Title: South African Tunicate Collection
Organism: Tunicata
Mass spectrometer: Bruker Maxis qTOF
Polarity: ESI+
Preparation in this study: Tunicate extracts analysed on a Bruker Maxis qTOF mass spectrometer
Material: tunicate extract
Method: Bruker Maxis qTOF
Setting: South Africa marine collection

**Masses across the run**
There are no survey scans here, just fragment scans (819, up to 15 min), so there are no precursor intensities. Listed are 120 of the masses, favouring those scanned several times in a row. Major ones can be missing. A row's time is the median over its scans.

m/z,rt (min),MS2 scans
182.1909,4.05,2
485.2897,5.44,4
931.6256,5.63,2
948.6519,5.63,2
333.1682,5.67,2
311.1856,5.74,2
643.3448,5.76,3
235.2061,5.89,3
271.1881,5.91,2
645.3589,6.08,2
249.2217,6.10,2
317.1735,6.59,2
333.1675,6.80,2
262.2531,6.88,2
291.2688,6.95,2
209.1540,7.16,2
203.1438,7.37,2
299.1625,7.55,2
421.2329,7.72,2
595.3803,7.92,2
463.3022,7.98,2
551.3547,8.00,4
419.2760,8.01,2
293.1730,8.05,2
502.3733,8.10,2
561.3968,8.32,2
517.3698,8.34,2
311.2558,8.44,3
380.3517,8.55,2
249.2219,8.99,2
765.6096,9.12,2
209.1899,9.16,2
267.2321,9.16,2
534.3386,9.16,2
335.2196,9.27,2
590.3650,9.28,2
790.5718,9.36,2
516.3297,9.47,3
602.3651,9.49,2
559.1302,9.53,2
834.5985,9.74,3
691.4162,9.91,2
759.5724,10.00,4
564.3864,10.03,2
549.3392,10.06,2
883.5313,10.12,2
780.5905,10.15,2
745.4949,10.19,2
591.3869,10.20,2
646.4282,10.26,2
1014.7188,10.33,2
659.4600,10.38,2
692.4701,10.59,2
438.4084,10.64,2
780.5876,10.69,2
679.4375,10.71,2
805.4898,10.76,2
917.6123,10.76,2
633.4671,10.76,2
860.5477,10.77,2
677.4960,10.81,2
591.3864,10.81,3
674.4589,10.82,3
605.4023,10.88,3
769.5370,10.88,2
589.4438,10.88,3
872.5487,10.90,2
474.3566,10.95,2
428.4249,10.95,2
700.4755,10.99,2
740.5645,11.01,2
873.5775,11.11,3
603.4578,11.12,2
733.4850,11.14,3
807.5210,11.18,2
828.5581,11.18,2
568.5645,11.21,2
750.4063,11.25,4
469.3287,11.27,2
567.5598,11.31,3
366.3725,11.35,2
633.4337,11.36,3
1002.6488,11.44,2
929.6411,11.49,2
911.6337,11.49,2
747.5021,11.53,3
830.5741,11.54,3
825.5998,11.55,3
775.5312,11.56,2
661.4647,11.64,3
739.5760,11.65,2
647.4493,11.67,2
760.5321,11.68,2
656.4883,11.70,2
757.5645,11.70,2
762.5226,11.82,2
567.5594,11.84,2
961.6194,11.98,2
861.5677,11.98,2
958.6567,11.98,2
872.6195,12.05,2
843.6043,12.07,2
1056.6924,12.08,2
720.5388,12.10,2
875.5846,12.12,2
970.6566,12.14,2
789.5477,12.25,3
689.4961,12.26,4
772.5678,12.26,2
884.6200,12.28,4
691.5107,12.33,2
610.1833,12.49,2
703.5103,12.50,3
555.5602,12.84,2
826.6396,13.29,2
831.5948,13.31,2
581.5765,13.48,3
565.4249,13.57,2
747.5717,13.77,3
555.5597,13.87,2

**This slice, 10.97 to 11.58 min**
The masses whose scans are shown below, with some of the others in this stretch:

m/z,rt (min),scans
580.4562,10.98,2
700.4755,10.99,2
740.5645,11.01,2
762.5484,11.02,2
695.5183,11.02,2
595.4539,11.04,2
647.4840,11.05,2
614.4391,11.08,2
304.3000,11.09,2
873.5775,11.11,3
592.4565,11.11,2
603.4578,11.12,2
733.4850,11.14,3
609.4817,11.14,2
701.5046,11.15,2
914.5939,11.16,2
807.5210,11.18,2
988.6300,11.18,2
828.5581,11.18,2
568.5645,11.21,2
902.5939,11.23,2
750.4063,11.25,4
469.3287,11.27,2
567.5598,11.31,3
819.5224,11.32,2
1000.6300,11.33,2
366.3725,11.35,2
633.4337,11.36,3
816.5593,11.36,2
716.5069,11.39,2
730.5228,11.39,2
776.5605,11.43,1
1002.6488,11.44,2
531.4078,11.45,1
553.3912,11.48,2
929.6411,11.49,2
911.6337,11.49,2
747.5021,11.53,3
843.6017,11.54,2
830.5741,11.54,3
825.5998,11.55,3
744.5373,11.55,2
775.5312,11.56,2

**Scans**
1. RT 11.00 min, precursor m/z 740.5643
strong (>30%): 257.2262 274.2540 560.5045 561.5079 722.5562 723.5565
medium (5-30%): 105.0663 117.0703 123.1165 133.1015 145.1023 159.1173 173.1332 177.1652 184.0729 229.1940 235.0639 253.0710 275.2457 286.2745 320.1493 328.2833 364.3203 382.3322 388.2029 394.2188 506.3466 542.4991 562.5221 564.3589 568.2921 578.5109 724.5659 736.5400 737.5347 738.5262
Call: Ion C42H78NO9+, likely [M+H]+ of C42H77NO9; structure open. Likely class: Sphingolipids.
Peak formulas, by exact mass: 117.0703 C9H9+; 123.1165 C9H15+; 133.1015 C10H13+; 145.1023 C11H13+; 159.1173 C12H15+; 173.1332 C13H17+; 177.1652 C13H21+; 229.1940 C17H25+; 253.0710 C12H13O6+; 257.2262 C19H29+; 274.2540 C19H32N+; 286.2745 C17H36NO2+; 320.1493 C17H22NO5+; 328.2833 C19H38NO3+; 364.3203 C23H42NO2+; 382.3322 C23H44NO3+; 560.5045 C36H66NO3+; 562.5221 C36H68NO3+; 578.5109 C36H68NO4+; 722.5562 C42H76NO8+ (loss of H2O)

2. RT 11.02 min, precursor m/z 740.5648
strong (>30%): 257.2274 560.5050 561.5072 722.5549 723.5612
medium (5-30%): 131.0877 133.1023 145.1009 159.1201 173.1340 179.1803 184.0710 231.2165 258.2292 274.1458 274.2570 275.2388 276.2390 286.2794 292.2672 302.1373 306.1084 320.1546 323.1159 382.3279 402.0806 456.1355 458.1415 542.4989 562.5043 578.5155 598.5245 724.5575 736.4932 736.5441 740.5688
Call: Ion C42H78NO9+, likely [M+H]+ of C42H77NO9; structure open.
Peak formulas, by exact mass: 133.1023 C10H13+; 145.1009 C11H13+; 173.1340 C13H17+; 179.1803 C13H23+; 257.2274 C19H29+; 274.1458 C16H20NO3+; 275.2388 C19H31O+; 560.5050 C36H66NO3+; 562.5043 C32H68NO6+; 578.5155 C36H68NO4+; 598.5245 C39H68NO3+; 722.5549 C42H76NO8+ (loss of H2O); 740.5688 C42H78NO9+ (precursor)

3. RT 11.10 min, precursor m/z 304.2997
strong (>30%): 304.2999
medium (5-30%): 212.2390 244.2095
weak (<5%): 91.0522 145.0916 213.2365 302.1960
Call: Ion formula C21H38N+; adduct and structure open.

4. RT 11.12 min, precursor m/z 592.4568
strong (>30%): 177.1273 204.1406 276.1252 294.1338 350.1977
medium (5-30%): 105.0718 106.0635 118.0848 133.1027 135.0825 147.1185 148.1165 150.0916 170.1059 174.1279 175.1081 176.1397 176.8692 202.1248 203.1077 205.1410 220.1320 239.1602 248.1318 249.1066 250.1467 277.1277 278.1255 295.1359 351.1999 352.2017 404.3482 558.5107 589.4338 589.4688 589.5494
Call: By mass alone: 174.1279 C12H16N+, 133.1027 C10H13+. Formula: undetermined. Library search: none.

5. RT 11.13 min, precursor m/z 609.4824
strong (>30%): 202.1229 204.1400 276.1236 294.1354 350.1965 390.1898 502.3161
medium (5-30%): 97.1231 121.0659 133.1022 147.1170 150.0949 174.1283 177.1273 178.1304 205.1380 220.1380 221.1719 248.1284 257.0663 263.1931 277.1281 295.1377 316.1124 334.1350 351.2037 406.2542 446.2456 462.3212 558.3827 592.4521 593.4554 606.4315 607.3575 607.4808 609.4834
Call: By mass alone: 174.1283 C12H16N+, 147.1170 C11H15+, 133.1022 C10H13+, 121.0659 C8H9O+. Formula: undetermined. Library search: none.

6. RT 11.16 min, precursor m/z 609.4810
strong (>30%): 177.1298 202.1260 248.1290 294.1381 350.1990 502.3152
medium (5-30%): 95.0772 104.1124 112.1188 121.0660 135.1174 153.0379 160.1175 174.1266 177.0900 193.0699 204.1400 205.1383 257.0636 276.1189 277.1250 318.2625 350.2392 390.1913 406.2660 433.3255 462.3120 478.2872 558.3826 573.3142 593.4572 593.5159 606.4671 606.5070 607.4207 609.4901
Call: By mass alone: 135.1174 C10H15+, 121.0660 C8H9O+. Formula: undetermined. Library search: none.

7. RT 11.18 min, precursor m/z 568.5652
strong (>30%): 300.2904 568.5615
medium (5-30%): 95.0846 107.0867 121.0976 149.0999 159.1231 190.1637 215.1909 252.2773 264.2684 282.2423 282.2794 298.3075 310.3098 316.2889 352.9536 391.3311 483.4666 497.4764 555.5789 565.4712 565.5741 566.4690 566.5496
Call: Tentative composition C36H74NO3+.

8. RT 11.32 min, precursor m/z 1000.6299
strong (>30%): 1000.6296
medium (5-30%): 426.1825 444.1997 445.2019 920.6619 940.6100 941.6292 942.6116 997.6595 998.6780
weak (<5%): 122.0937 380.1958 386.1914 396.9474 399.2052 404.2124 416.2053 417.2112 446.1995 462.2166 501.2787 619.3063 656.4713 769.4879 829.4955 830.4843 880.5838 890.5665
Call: Losses from the precursor: C2H4O2 to 940.6100, HPO3 to 920.6619. Formula: undetermined. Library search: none.

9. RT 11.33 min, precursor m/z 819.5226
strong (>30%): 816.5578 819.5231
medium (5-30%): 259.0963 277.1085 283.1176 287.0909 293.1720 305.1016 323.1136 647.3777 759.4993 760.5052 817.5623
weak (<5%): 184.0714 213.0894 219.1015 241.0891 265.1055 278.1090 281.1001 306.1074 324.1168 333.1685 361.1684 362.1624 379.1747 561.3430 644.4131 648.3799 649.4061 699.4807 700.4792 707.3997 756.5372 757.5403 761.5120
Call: Ion C44H76NaO12+, likely [M+Na]+ of C44H76O12; structure open.
Peak formulas, by exact mass: 213.0894 C12H14NaO2+; 219.1015 C13H15O3+; 277.1085 C15H17O5+; 281.1001 C12H18NaO6+; 293.1720 C15H26NaO4+; 323.1136 C16H19O7+; 361.1684 C13H29O11+; 647.3777 C34H56NaO10+; 707.3997 C36H60NaO12+; 759.4993 C42H72NaO10+ (loss of C2H4O2); 819.5231 C44H76NaO12+ (precursor)

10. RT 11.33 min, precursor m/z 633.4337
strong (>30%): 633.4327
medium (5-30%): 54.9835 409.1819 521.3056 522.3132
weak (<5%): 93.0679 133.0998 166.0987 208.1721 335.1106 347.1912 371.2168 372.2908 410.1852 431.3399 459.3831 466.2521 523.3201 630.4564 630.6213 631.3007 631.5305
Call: Tentative composition C35H62NaO8+. A better scan would help confirm this.
Peak formulas, by exact mass: 409.1819 C19H30NaO8+; 431.3399 C24H47O6+; 521.3056 C27H46NaO8+; 633.4327 C35H62NaO8+ (precursor)

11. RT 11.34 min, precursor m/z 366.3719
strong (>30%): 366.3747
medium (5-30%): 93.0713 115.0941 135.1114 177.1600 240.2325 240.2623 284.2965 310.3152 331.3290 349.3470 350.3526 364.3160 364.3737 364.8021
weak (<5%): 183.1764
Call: Tentative composition C24H48NO+.

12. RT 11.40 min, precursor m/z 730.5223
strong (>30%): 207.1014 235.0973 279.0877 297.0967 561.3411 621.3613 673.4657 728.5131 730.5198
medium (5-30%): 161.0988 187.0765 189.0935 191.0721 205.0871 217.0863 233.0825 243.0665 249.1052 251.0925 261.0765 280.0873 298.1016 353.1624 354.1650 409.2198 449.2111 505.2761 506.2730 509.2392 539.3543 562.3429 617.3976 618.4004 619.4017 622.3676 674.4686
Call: Candidate ion formulas, none certain: C43H72NO8+ 0.17. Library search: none.

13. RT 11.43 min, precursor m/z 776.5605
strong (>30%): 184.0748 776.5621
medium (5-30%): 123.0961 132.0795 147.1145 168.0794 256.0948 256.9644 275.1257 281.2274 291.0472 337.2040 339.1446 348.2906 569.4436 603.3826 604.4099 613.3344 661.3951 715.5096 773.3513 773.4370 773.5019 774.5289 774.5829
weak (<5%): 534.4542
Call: Tentative composition C45H79NO7P+.
Peak formulas, by exact mass: 168.0794 C5H15NO3P+; 256.0948 C8H19NO6P+; 275.1257 C9H24O7P+; 281.2274 C21H29+; 348.2906 C22H38NO2+; 534.4542 C33H60NO4+; 603.3826 C35H56O6P+; 604.4099 C35H59NO5P+; 715.5096 C43H72O6P+ (loss of C2H7NO); 776.5621 C45H79NO7P+ (precursor)

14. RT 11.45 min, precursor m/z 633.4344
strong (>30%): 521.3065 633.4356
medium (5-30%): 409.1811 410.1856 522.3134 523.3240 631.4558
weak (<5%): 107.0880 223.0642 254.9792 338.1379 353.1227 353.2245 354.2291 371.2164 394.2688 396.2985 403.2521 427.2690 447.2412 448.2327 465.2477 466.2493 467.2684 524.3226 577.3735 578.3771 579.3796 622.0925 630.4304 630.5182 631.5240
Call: Tentative composition C35H62NaO8+. A better scan would help confirm this.
Peak formulas, by exact mass: 353.1227 C15H22NaO8+; 409.1811 C19H30NaO8+; 465.2477 C23H38NaO8+; 521.3065 C27H46NaO8+; 577.3735 C31H54NaO8+ (loss of C4H8); 633.4356 C35H62NaO8+ (precursor)

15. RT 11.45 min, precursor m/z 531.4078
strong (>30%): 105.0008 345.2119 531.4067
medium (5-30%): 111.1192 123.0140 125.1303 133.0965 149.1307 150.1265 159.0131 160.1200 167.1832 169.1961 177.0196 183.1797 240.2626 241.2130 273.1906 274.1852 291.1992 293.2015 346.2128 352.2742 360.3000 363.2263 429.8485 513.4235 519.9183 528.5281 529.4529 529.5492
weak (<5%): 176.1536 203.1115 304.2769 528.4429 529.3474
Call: [M+H]+ of C30H58O5S; probably CCCCCCCCCCCCOC(=O)CCSCCC(=O)OCCCCCCC(O)CCCCC or a near isomer.

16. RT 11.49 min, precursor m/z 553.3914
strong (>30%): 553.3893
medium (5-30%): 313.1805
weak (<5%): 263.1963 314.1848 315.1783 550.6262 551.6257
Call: Appears at about the same time as scan 15, and the two masses fit one molecule, C30H58O5S, as [M+H]+ there and [M+Na]+ here. So this ion is probably C30H58NaO5S+.
Peak formulas, by exact mass: 313.1805 C15H30NaO3S+; 553.3893 C30H58NaO5S+ (precursor)
Chance of each structure for C30H58O5S [M+Na]+: Didodecyl 3,3'-sulphinylbispropionate, CCCCCCCCCCCCOC(=O)CC[S+]([O-])CCC(=O)OCCCCCCCCCCCC, p=37%; something else, p=63%

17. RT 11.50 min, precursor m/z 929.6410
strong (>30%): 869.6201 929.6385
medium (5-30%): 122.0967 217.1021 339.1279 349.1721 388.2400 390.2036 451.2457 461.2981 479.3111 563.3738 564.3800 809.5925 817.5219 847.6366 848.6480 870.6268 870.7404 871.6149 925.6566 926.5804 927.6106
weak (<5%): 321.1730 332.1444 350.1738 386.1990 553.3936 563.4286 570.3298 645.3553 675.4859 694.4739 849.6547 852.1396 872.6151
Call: Losses from the precursor: C2H4O2 to 869.6201. By mass alone: 122.0967 C8H12N+. Formula: undetermined. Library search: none.

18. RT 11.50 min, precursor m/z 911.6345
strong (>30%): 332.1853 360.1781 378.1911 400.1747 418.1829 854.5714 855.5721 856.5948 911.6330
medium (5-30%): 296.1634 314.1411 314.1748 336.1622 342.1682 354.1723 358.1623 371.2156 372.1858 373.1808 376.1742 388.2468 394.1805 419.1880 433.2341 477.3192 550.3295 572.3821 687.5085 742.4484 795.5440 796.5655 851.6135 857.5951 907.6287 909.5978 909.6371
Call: Losses from the precursor: C4H8 to 855.5721, C2H4O2 to 851.6135. Formula: undetermined. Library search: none.

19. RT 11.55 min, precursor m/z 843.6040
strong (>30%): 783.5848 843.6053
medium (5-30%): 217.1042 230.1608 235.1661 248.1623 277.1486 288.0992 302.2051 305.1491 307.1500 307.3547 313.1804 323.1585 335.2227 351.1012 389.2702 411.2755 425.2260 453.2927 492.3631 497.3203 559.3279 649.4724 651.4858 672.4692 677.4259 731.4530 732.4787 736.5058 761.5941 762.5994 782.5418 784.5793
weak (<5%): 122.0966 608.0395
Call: Losses from the precursor: C2H4O2 to 783.5848. By mass alone: 122.0966 C8H12N+. Formula: undetermined. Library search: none.

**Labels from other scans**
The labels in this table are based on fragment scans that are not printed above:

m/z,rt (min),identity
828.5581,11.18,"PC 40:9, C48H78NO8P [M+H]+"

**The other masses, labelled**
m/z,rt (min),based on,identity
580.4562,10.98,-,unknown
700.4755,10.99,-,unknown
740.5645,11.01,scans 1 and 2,probably C42H77NO9 [M+H]+
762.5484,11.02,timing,probably [M+Na]+ of the molecule that gives 740.5645 (C42H77NO9)
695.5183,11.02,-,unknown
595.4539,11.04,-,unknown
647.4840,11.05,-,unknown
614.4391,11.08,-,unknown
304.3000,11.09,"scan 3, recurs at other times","probably C21H38N+ (perhaps background, or a peak's tail)"
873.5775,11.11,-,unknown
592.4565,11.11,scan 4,unknown
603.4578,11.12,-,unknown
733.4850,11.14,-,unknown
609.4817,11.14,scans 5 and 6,unknown
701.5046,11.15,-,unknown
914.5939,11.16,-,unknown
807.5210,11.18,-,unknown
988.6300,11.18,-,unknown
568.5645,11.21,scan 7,tentatively C36H74NO3+
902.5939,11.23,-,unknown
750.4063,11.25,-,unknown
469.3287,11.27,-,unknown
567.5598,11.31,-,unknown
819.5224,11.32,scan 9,probably C44H76O12 [M+Na]+
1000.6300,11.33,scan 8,unknown
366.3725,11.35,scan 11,tentatively C24H48NO+
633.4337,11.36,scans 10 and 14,tentatively C35H62NaO8+
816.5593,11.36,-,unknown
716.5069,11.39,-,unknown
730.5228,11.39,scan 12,unknown
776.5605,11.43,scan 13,tentatively C45H79NO7P+
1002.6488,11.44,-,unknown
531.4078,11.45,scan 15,"likely CCCCCCCCCCCCOC(=O)CCSCCC(=O)OCCCCCCC(O)CCCCC or an isomer, C30H58O5S [M+H]+, usually a lab contaminant"
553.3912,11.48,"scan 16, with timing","probably [M+Na]+ of the molecule that gives 531.4078 (likely CCCCCCCCCCCCOC(=O)CCSCCC(=O)OCCCCCCC(O)CCCCC or an isomer), usually a lab contaminant"
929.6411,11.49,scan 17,unknown
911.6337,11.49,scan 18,unknown
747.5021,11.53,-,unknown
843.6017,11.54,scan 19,unknown
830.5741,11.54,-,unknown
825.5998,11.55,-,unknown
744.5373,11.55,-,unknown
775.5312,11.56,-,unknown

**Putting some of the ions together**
- At 11.01 min, 2 masses probably come from one molecule, C42H77NO9: 740.5645 [M+H]+ and 762.5484 [M+Na]+.
- At 11.45 min, 2 masses probably come from one molecule, likely CCCCCCCCCCCCOC(=O)CCSCCC(=O)OCCCCCCC(O)CCCCC or an isomer (C30H58O5S), usually a lab contaminant: 531.4078 [M+H]+ and 553.3912 [M+Na]+.